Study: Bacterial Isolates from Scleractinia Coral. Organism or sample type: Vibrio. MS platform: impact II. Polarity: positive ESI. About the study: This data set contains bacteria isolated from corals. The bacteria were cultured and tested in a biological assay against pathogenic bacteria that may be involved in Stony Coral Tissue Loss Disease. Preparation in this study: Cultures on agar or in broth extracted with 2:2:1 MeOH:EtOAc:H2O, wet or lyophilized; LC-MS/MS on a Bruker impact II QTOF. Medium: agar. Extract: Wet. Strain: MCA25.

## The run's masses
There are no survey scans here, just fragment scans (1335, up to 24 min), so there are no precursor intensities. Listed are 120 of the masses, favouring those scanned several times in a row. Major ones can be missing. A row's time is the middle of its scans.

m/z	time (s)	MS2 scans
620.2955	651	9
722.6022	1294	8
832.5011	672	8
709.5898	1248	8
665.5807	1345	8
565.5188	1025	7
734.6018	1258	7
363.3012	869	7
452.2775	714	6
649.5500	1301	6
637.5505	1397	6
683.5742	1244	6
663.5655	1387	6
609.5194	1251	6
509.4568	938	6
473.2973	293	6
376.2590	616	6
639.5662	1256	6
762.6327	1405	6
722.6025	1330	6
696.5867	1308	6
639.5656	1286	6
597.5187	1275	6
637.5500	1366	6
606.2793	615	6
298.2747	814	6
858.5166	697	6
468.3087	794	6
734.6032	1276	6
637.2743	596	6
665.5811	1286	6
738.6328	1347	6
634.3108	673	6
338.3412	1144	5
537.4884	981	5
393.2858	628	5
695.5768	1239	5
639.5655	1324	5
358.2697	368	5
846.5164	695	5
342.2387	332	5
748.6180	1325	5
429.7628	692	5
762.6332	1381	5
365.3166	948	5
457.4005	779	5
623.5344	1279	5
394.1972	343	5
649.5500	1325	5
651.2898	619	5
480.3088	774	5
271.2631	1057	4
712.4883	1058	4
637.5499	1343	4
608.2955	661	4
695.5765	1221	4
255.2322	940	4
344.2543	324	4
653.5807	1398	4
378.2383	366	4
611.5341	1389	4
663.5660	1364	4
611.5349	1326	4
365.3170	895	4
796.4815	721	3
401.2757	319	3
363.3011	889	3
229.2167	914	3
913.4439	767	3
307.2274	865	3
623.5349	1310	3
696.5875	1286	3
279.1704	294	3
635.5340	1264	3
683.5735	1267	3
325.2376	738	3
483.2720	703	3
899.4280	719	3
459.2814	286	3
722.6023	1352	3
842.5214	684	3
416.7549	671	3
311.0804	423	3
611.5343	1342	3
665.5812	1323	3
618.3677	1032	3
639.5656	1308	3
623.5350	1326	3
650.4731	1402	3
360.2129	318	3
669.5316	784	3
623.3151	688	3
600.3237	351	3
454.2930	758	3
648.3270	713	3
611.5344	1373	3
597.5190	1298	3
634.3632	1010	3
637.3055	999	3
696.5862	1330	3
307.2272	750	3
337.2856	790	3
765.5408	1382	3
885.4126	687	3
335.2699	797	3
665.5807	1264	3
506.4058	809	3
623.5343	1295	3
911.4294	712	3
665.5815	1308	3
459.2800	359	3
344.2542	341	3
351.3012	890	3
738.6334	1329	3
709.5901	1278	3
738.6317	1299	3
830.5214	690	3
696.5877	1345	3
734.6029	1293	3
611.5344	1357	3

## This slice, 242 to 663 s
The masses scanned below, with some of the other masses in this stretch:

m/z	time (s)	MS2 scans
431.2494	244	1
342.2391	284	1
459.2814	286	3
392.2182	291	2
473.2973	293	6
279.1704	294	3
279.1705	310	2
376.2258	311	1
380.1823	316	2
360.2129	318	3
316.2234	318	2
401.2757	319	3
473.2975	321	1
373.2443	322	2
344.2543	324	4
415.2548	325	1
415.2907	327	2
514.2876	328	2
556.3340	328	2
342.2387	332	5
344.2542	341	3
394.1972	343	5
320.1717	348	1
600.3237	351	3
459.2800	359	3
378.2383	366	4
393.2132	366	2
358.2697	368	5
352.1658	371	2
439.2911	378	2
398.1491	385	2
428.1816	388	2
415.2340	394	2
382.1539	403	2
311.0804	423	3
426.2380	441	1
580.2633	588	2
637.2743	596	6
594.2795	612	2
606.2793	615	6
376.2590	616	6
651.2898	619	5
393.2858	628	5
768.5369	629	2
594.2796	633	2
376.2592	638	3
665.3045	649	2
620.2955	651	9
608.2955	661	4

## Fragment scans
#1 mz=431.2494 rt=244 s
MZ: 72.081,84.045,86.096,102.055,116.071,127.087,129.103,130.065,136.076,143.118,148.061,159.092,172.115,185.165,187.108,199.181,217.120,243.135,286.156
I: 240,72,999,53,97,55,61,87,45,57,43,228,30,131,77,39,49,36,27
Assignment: Tentative composition C19H35N4O7+. This spectrum alone may not be enough to confirm it. (p = 0.60).
Annotated peaks:
  m/z 217.120 C9H17N2O4+
  m/z 187.108 C8H15N2O3+
  m/z 185.165 C10H21N2O+
  m/z 159.092 C10H11N2+
  m/z 148.061 C5H10NO4+
  m/z 143.118 C7H15N2O+
  m/z 136.076 C8H10NO+
  m/z 130.065 C9H8N+
  m/z 129.103 C6H13N2O+
  m/z 127.087 C6H11N2O+
  m/z 116.071 C5H10NO2+
  m/z 102.055 C4H8NO2+
  m/z 86.096 C5H12N+
  m/z 84.045 C4H6NO+
  m/z 72.081 C4H10N+

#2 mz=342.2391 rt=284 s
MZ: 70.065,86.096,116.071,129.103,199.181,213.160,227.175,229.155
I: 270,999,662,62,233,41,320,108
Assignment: Tentatively Ile-Ile-Pro, CCC(C)C(N)C(=O)NC(C(=O)N1CCCC1C(=O)O)C(C)CC or a related isomer (C17H31N3O4, [M+H]+). (p = 0.53). Likely class: Carboxylic acids and derivatives.
Ranked candidates for C17H31N3O4 [M+H]+:
  Ile-Ile-Pro, CCC(C)C(N)C(=O)NC(C(=O)N1CCCC1C(=O)O)C(C)CC (25%)
  Ile-Leu-Pro, CCC(C)C(N)C(=O)NC(CC(C)C)C(=O)N1CCCC1C(=O)O (8%)
  Leu-Ile-Pro, CCC(C)C(NC(=O)C(N)CC(C)C)C(=O)N1CCCC1C(=O)O (5%)
  Leu-Leu-Pro, CC(C)CC(N)C(=O)NC(CC(C)C)C(=O)N1CCCC1C(=O)O (5%)
  none of these (57%)
Annotated peaks:
  m/z 229.155 C11H21N2O3+
  m/z 227.175 C12H23N2O2+
  m/z 213.160 C11H21N2O2+
  m/z 199.181 C11H23N2O+
  m/z 129.103 C6H13N2O+
  m/z 116.071 C5H10NO2+
  m/z 86.096 C5H12N+
  m/z 70.065 C4H8N+

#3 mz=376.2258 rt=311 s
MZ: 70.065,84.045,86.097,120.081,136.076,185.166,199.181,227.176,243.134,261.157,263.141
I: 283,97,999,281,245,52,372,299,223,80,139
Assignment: Tentatively Leu-Ile-Met, CCC(C)C(NC(=O)C(N)CC(C)C)C(=O)NC(CCSC)C(=O)O or a related isomer (C17H33N3O4S, [M+H]+). (p = 0.52).
Annotated peaks:
  m/z 243.134 C11H19N2O4+
  m/z 227.176 C12H23N2O2+
  m/z 199.181 C11H23N2O+
  m/z 185.166 C10H21N2O+
  m/z 136.076 C8H10NO+
  m/z 120.081 C8H10N+
  m/z 86.097 C5H12N+
  m/z 84.045 C4H6NO+
  m/z 70.065 C4H8N+

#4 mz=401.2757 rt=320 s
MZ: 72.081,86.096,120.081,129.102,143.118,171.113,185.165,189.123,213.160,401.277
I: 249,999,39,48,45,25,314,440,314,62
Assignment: C19H37N4O5+; most likely C19H36N4O5 as [M+H]+. No structure assigned. (p = 0.99). Likely class: Polypeptides.
Annotated peaks:
  m/z 401.277 C19H37N4O5+ (precursor)
  m/z 213.160 C11H21N2O2+
  m/z 189.123 C8H17N2O3+
  m/z 185.165 C10H21N2O+
  m/z 143.118 C7H15N2O+
  m/z 129.102 C6H13N2O+
  m/z 86.096 C5H12N+
  m/z 72.081 C4H10N+

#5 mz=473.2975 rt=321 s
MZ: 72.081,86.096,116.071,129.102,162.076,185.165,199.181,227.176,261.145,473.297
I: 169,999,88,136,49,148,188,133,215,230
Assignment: C22H41N4O7+; most likely C22H40N4O7 as [M+H]+. No structure assigned. (p = 0.96).
Annotated peaks:
  m/z 473.297 C22H41N4O7+ (precursor)
  m/z 261.145 C11H21N2O5+
  m/z 227.176 C12H23N2O2+
  m/z 199.181 C11H23N2O+
  m/z 185.165 C10H21N2O+
  m/z 162.076 C6H12NO4+
  m/z 129.102 C6H13N2O+
  m/z 116.071 C5H10NO2+
  m/z 86.096 C5H12N+
  m/z 72.081 C4H10N+

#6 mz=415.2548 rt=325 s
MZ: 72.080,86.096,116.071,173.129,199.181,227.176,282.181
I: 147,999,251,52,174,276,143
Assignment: Tentative formulas, best first: C19H35N4O6+, score 0.16. Fragments with one fitting formula: 116.071 C5H10NO2+, 86.096 C5H12N+, 72.080 C4H10N+. Often a marker: 86.096 (leucine or isoleucine immonium); isomers are possible.

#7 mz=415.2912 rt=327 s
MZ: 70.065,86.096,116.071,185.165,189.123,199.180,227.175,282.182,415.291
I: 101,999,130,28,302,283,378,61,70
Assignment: C20H39N4O5+; most likely C20H38N4O5 as [M+H]+. No structure assigned. (p = 0.97). Likely class: Polypeptides.
Annotated peaks:
  m/z 415.291 C20H39N4O5+ (precursor)
  m/z 282.182 C14H24N3O3+
  m/z 227.175 C12H23N2O2+
  m/z 199.180 C11H23N2O+
  m/z 189.123 C8H17N2O3+
  m/z 116.071 C5H10NO2+
  m/z 86.096 C5H12N+
  m/z 70.065 C4H8N+

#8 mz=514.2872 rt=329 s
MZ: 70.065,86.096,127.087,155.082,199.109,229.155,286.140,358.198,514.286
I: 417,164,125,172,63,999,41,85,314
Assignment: C23H40N5O8+; most likely C23H39N5O8 as [M+H]+. No structure assigned. (p = 0.92).
Annotated peaks:
  m/z 514.286 C23H40N5O8+ (precursor)
  m/z 358.198 C16H28N3O6+
  m/z 286.140 C12H20N3O5+
  m/z 229.155 C11H21N2O3+
  m/z 199.109 C9H15N2O3+
  m/z 155.082 C7H11N2O2+
  m/z 127.087 C6H11N2O+
  m/z 86.096 C5H12N+
  m/z 70.065 C4H8N+

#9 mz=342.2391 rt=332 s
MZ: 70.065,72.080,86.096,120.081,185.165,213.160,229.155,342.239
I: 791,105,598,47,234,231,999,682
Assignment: diprotin A, CCC(C)C(N)C(=O)N1CCCC1C(=O)NC(C(=O)O)C(C)CC or a close isomer (C17H31N3O4, [M+H]+). (p = 0.94). Likely class: Carboxylic acids and derivatives.
Ranked candidates for C17H31N3O4 [M+H]+:
  diprotin A, CCC(C)C(N)C(=O)N1CCCC1C(=O)NC(C(=O)O)C(C)CC (14%)
  Leu-Pro-Ile, CCC(C)C(NC(=O)C1CCCN1C(=O)C(N)CC(C)C)C(=O)O (4%)
  Ile-Pro-Leu, CCC(C)C(N)C(=O)N1CCCC1C(=O)NC(CC(C)C)C(=O)O (4%)
  none of these (78%)
Annotated peaks:
  m/z 342.239 C17H32N3O4+ (precursor)
  m/z 229.155 C11H21N2O3+
  m/z 213.160 C11H21N2O2+
  m/z 185.165 C10H21N2O+
  m/z 120.081 C8H10N+
  m/z 86.096 C5H12N+
  m/z 72.080 C4H10N+
  m/z 70.065 C4H8N+

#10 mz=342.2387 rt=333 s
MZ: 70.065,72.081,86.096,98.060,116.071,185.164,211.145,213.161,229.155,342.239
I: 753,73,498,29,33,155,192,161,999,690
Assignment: diprotin A, C17H31N3O4, [M+H]+, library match (level 2). SMILES CCC(C)C(N)C(=O)N1CCCC1C(=O)NC(C(=O)O)C(C)CC Regioisomers cannot be ruled out by MS2. (Carboxylic acids and derivatives).
Annotated peaks:
  m/z 342.239 C17H32N3O4+ (precursor)
  m/z 229.155 C11H21N2O3+
  m/z 211.145 C11H19N2O2+
  m/z 98.060 C5H8NO+
  m/z 86.096 C5H12N+
  m/z 70.065 C4H8N+

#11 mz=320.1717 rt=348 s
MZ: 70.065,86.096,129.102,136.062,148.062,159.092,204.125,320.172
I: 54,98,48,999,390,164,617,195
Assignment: C15H22N5O3+; most likely C15H21N5O3 as [M+H]+. No structure assigned. (p = 0.97).
Annotated peaks:
  m/z 320.172 C15H22N5O3+ (precursor)
  m/z 204.125 C10H14N5+
  m/z 159.092 C10H11N2+
  m/z 148.062 C6H6N5+
  m/z 136.062 C5H6N5+
  m/z 129.102 C6H13N2O+
  m/z 86.096 C5H12N+
  m/z 70.065 C4H8N+

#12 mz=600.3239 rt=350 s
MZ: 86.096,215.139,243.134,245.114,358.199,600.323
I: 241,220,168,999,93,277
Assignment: C27H46N5O10+; most likely C27H45N5O10 as [M+H]+. No structure assigned. (p = 0.97). Likely class: Polypeptides.
Annotated peaks:
  m/z 600.323 C27H46N5O10+ (precursor)
  m/z 358.199 C16H28N3O6+
  m/z 245.114 C10H17N2O5+
  m/z 243.134 C11H19N2O4+
  m/z 215.139 C10H19N2O3+
  m/z 86.096 C5H12N+

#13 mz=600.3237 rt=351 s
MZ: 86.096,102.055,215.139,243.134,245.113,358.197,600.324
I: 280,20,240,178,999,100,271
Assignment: C27H46N5O10+; most likely C27H45N5O10 as [M+H]+. No structure assigned. (p = 0.97). Likely class: Polypeptides.
Annotated peaks:
  m/z 600.324 C27H46N5O10+ (precursor)
  m/z 358.197 C16H28N3O6+
  m/z 245.113 C10H17N2O5+
  m/z 243.134 C11H19N2O4+
  m/z 215.139 C10H19N2O3+
  m/z 86.096 C5H12N+

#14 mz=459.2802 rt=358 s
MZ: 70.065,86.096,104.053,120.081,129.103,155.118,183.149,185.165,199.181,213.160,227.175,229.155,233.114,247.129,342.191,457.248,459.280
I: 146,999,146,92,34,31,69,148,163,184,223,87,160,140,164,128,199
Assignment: C21H39N4O7+; most likely C21H38N4O7 as [M+H]+. No structure assigned. (p = 0.94).
Annotated peaks:
  m/z 459.280 C21H39N4O7+ (precursor)
  m/z 342.191 C17H28NO6+
  m/z 247.129 C10H19N2O5+
  m/z 233.114 C9H17N2O5+
  m/z 229.155 C11H21N2O3+
  m/z 227.175 C12H23N2O2+
  m/z 213.160 C11H21N2O2+
  m/z 199.181 C11H23N2O+
  m/z 185.165 C10H21N2O+
  m/z 183.149 C10H19N2O+
  m/z 120.081 C8H10N+
  m/z 86.096 C5H12N+
  m/z 70.065 C4H8N+

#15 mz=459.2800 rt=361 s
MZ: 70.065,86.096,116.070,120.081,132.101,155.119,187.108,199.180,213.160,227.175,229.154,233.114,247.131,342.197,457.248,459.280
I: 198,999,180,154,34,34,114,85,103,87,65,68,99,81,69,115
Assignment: C21H39N4O7+; most likely C21H38N4O7 as [M+H]+. No structure assigned. (p = 0.94).
Annotated peaks:
  m/z 459.280 C21H39N4O7+ (precursor)
  m/z 247.131 C10H19N2O5+
  m/z 233.114 C9H17N2O5+
  m/z 229.154 C11H21N2O3+
  m/z 227.175 C12H23N2O2+
  m/z 213.160 C11H21N2O2+
  m/z 199.180 C11H23N2O+
  m/z 187.108 C8H15N2O3+
  m/z 120.081 C8H10N+
  m/z 116.070 C5H10NO2+
  m/z 86.096 C5H12N+
  m/z 70.065 C4H8N+

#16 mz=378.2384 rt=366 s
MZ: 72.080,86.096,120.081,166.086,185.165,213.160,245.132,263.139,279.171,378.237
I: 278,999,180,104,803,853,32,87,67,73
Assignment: C20H32N3O4+; most likely C20H31N3O4 as [M+H]+. No structure assigned. (p = 0.99). Likely class: Polypeptides.
Ranked candidates for C20H31N3O4 [M+H]+:
  Ile-Val-Phe, CCC(C)C(N)C(=O)NC(C(=O)NC(Cc1ccccc1)C(=O)O)C(C)C (44%)
  Leu-Val-Phe, CC(C)CC(N)C(=O)NC(C(=O)NC(Cc1ccccc1)C(=O)O)C(C)C (4%)
  Val-Ile-Phe, CCC(C)C(NC(=O)C(N)C(C)C)C(=O)NC(Cc1ccccc1)C(=O)O (3%)
  none of these (49%)
Annotated peaks:
  m/z 378.237 C20H32N3O4+ (precursor)
  m/z 279.171 C15H23N2O3+ loss of C5H9NO
  m/z 263.139 C14H19N2O3+
  m/z 213.160 C11H21N2O2+
  m/z 185.165 C10H21N2O+
  m/z 166.086 C9H12NO2+
  m/z 120.081 C8H10N+
  m/z 86.096 C5H12N+
  m/z 72.080 C4H10N+

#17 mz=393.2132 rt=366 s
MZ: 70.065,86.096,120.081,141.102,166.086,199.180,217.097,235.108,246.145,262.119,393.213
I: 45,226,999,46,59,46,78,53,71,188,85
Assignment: C19H29N4O5+; most likely C19H28N4O5 as [M+H]+. No structure assigned. (p = 0.98). Likely class: Polypeptides.
Ranked candidates for C19H28N4O5 [M+H]+:
  Phe-Asn-Ile, CCC(C)C(NC(=O)C(CC(N)=O)NC(=O)C(N)Cc1ccccc1)C(=O)O (12%)
  Phe-Asn-Leu, CC(C)CC(NC(=O)C(CC(N)=O)NC(=O)C(N)Cc1ccccc1)C(=O)O (4%)
  none of these (84%)
Annotated peaks:
  m/z 393.213 C19H29N4O5+ (precursor)
  m/z 262.119 C13H16N3O3+
  m/z 246.145 C10H20N3O4+
  m/z 235.108 C12H15N2O3+
  m/z 217.097 C12H13N2O2+
  m/z 199.180 C11H23N2O+
  m/z 166.086 C9H12NO2+
  m/z 141.102 C7H13N2O+
  m/z 120.081 C8H10N+
  m/z 86.096 C5H12N+
  m/z 70.065 C4H8N+

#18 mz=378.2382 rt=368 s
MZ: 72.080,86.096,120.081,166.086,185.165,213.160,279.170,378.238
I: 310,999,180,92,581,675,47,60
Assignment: C20H32N3O4+; most likely C20H31N3O4 as [M+H]+. No structure assigned. (p = 0.99). Likely class: Polypeptides.
Ranked candidates for C20H31N3O4 [M+H]+:
  Ile-Val-Phe, CCC(C)C(N)C(=O)NC(C(=O)NC(Cc1ccccc1)C(=O)O)C(C)C (44%)
  Leu-Val-Phe, CC(C)CC(N)C(=O)NC(C(=O)NC(Cc1ccccc1)C(=O)O)C(C)C (4%)
  Val-Ile-Phe, CCC(C)C(NC(=O)C(N)C(C)C)C(=O)NC(Cc1ccccc1)C(=O)O (3%)
  none of these (49%)
Annotated peaks:
  m/z 378.238 C20H32N3O4+ (precursor)
  m/z 279.170 C15H23N2O3+ loss of C5H9NO
  m/z 213.160 C11H21N2O2+
  m/z 185.165 C10H21N2O+
  m/z 166.086 C9H12NO2+
  m/z 120.081 C8H10N+
  m/z 86.096 C5H12N+
  m/z 72.080 C4H10N+

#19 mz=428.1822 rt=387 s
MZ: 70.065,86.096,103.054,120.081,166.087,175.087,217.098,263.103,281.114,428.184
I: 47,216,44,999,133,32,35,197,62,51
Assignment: Tentatively Phe-Asp-Phe, NC(Cc1ccccc1)C(=O)NC(CC(=O)O)C(=O)NC(Cc1ccccc1)C(=O)O or a related isomer (C22H25N3O6, [M+H]+). (p = 0.66).
Annotated peaks:
  m/z 428.184 C22H26N3O6+ (precursor)
  m/z 281.114 C13H17N2O5+
  m/z 263.103 C13H15N2O4+
  m/z 166.087 C9H12NO2+
  m/z 120.081 C8H10N+
  m/z 103.054 C8H7+
  m/z 86.096 C5H12N+
  m/z 70.065 C4H8N+

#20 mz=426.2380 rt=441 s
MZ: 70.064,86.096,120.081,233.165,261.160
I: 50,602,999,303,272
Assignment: C24H32N3O4+; most likely C24H31N3O4 as [M+H]+. No structure assigned. (p = 0.99). Likely class: Polypeptides.
Ranked candidates for C24H31N3O4 [M+H]+:
  Phe-Leu-Phe, CC(C)CC(NC(=O)C(N)Cc1ccccc1)C(=O)NC(Cc1ccccc1)C(=O)O (25%)
  Leu-Phe-Phe, CC(C)CC(N)C(=O)NC(Cc1ccccc1)C(=O)NC(Cc1ccccc1)C(=O)O (14%)
  Phe-Phe-Leu, CC(C)CC(NC(=O)C(Cc1ccccc1)NC(=O)C(N)Cc1ccccc1)C(=O)O (4%)
  Phe-Ile-Phe, CCC(C)C(NC(=O)C(N)Cc1ccccc1)C(=O)NC(Cc1ccccc1)C(=O)O (3%)
  none of these (54%)
Annotated peaks:
  m/z 261.160 C15H21N2O2+
  m/z 233.165 C14H21N2O+
  m/z 120.081 C8H10N+
  m/z 86.096 C5H12N+
  m/z 70.064 C4H8N+

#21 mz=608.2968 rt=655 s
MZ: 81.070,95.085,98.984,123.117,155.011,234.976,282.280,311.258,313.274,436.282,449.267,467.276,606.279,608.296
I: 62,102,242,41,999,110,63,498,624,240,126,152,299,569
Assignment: Tentative formulas, best first: C31H47NO9P+, score 0.23. Mass differences fit C2H8NO4P to 467.276. Fragments with one fitting formula: 95.085 C7H11+, 81.070 C6H9+.

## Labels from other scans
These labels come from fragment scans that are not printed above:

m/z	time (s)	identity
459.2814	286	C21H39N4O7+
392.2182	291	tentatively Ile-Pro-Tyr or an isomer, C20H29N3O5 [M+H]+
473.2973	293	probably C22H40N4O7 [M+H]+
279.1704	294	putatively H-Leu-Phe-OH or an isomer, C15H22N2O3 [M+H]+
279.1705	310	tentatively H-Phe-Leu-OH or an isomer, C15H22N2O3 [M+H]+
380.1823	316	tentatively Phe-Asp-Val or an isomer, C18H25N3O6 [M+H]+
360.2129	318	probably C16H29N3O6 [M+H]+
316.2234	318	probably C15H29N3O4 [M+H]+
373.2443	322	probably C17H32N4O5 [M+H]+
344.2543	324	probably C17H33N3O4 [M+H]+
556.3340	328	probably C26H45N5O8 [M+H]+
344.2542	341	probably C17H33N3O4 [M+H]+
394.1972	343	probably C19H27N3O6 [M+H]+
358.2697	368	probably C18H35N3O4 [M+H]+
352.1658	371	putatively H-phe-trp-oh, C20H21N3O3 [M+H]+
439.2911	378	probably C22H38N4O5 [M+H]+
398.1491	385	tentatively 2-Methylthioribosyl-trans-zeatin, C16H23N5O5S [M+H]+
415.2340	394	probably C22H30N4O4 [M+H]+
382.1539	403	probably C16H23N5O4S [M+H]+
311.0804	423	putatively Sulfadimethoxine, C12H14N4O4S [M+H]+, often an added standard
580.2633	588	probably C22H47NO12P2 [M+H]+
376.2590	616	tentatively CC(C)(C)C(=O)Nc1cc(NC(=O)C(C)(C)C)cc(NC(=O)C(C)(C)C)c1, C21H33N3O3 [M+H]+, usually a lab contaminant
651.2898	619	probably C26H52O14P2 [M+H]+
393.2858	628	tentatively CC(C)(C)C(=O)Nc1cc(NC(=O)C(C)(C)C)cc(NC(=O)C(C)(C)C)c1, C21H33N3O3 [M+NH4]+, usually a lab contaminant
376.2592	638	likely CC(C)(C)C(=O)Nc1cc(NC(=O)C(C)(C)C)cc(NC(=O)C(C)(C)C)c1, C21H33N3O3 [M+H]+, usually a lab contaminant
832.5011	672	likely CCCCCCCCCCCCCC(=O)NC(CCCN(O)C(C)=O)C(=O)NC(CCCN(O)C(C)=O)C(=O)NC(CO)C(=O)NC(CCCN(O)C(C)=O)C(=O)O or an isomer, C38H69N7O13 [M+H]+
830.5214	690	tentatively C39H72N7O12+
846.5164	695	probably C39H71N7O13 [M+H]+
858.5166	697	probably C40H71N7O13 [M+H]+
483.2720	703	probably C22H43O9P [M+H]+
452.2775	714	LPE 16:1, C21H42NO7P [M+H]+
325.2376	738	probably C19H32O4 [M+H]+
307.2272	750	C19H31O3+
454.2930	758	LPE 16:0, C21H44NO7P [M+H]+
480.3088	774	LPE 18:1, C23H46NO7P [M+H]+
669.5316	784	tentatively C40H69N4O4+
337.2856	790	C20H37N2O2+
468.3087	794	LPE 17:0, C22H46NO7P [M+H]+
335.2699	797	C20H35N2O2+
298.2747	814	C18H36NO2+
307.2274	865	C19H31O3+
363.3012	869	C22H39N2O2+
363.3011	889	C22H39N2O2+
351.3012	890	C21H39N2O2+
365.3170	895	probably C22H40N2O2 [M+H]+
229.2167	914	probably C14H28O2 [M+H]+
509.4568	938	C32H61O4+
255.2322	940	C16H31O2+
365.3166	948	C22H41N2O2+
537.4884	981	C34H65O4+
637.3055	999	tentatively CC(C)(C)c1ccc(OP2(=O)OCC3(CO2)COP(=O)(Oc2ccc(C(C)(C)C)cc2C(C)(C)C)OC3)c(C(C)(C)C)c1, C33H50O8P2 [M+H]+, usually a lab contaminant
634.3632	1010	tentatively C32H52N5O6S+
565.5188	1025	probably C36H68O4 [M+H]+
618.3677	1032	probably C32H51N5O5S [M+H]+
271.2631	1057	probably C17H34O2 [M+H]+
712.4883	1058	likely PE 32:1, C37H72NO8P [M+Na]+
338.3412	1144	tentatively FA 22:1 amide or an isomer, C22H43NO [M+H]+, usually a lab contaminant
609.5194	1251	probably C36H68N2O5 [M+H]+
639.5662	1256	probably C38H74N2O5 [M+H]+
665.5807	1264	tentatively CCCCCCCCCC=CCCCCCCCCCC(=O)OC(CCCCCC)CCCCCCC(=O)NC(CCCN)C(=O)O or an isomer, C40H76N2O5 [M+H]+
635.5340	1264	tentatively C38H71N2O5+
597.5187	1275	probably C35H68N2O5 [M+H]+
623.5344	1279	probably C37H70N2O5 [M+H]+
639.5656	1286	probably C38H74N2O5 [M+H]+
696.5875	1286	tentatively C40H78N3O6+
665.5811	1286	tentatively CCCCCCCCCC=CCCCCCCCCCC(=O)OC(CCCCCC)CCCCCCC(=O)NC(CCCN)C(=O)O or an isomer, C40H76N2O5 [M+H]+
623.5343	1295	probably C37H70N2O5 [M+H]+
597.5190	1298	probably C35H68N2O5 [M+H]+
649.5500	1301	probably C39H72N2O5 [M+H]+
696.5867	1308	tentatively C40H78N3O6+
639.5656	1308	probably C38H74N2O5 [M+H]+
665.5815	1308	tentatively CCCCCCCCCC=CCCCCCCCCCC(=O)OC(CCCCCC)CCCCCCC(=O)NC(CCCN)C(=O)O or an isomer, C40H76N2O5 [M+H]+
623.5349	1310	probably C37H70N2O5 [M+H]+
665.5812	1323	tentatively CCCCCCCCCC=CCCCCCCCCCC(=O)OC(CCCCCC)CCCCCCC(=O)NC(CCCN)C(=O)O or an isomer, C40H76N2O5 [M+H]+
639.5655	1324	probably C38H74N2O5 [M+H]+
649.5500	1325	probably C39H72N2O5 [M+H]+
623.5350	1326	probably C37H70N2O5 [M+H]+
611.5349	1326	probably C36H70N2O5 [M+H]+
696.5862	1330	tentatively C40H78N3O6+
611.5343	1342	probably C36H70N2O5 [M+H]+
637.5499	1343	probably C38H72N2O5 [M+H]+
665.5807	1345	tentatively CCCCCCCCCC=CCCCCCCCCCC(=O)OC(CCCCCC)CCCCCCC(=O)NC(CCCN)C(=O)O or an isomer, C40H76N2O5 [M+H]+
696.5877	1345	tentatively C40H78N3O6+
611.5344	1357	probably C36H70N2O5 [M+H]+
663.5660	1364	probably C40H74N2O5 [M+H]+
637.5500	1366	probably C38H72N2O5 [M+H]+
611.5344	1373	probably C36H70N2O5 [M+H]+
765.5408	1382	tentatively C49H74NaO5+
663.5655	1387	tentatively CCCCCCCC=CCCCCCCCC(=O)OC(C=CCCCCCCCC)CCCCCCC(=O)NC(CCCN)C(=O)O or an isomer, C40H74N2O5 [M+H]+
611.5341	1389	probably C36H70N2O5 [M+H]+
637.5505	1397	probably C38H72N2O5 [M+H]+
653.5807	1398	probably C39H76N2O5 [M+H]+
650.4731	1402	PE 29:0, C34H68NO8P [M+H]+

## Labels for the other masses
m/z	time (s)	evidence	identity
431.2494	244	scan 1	tentatively C19H35N4O7+
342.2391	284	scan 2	tentatively Ile-Ile-Pro or an isomer, C17H31N3O4 [M+H]+
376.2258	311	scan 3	tentatively Leu-Ile-Met or an isomer, C17H33N3O4S [M+H]+
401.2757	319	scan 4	probably C19H36N4O5 [M+H]+
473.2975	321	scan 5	probably C22H40N4O7 [M+H]+
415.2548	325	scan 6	unassigned
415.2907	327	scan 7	probably C20H38N4O5 [M+H]+
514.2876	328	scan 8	probably C23H39N5O8 [M+H]+
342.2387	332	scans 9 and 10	diprotin A or an isomer, C17H31N3O4 [M+H]+
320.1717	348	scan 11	probably C15H21N5O3 [M+H]+
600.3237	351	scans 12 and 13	probably C27H45N5O10 [M+H]+
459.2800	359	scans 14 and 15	probably C21H38N4O7 [M+H]+
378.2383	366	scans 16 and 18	probably C20H31N3O4 [M+H]+
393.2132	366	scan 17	probably C19H28N4O5 [M+H]+
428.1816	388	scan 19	tentatively Phe-Asp-Phe or an isomer, C22H25N3O6 [M+H]+
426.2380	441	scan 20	probably C24H31N3O4 [M+H]+
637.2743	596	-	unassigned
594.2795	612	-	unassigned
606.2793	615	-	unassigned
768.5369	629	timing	probably [2M+NH4]+ of the molecule that gives 393.2858 (C21H33N3O3), usually a lab contaminant
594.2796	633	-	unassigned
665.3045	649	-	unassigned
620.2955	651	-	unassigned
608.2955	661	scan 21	unassigned
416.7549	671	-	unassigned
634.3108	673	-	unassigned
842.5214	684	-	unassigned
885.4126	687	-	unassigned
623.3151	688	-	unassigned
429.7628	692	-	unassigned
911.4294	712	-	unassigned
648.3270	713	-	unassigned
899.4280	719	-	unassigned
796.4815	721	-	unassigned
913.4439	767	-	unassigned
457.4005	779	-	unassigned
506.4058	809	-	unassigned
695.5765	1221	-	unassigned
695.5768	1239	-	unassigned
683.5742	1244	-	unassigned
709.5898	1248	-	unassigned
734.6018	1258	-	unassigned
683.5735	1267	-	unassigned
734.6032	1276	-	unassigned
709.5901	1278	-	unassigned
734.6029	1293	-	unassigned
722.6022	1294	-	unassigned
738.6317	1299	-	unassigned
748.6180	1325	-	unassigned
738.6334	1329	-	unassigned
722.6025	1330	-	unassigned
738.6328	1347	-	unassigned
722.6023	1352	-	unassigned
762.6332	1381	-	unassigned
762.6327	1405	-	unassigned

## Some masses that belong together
- At 628 s, 2 masses probably come from one molecule, tentatively CC(C)(C)C(=O)Nc1cc(NC(=O)C(C)(C)C)cc(NC(=O)C(C)(C)C)c1 (C21H33N3O3), usually a lab contaminant: 393.2858 [M+NH4]+ and 768.5369 [2M+NH4]+.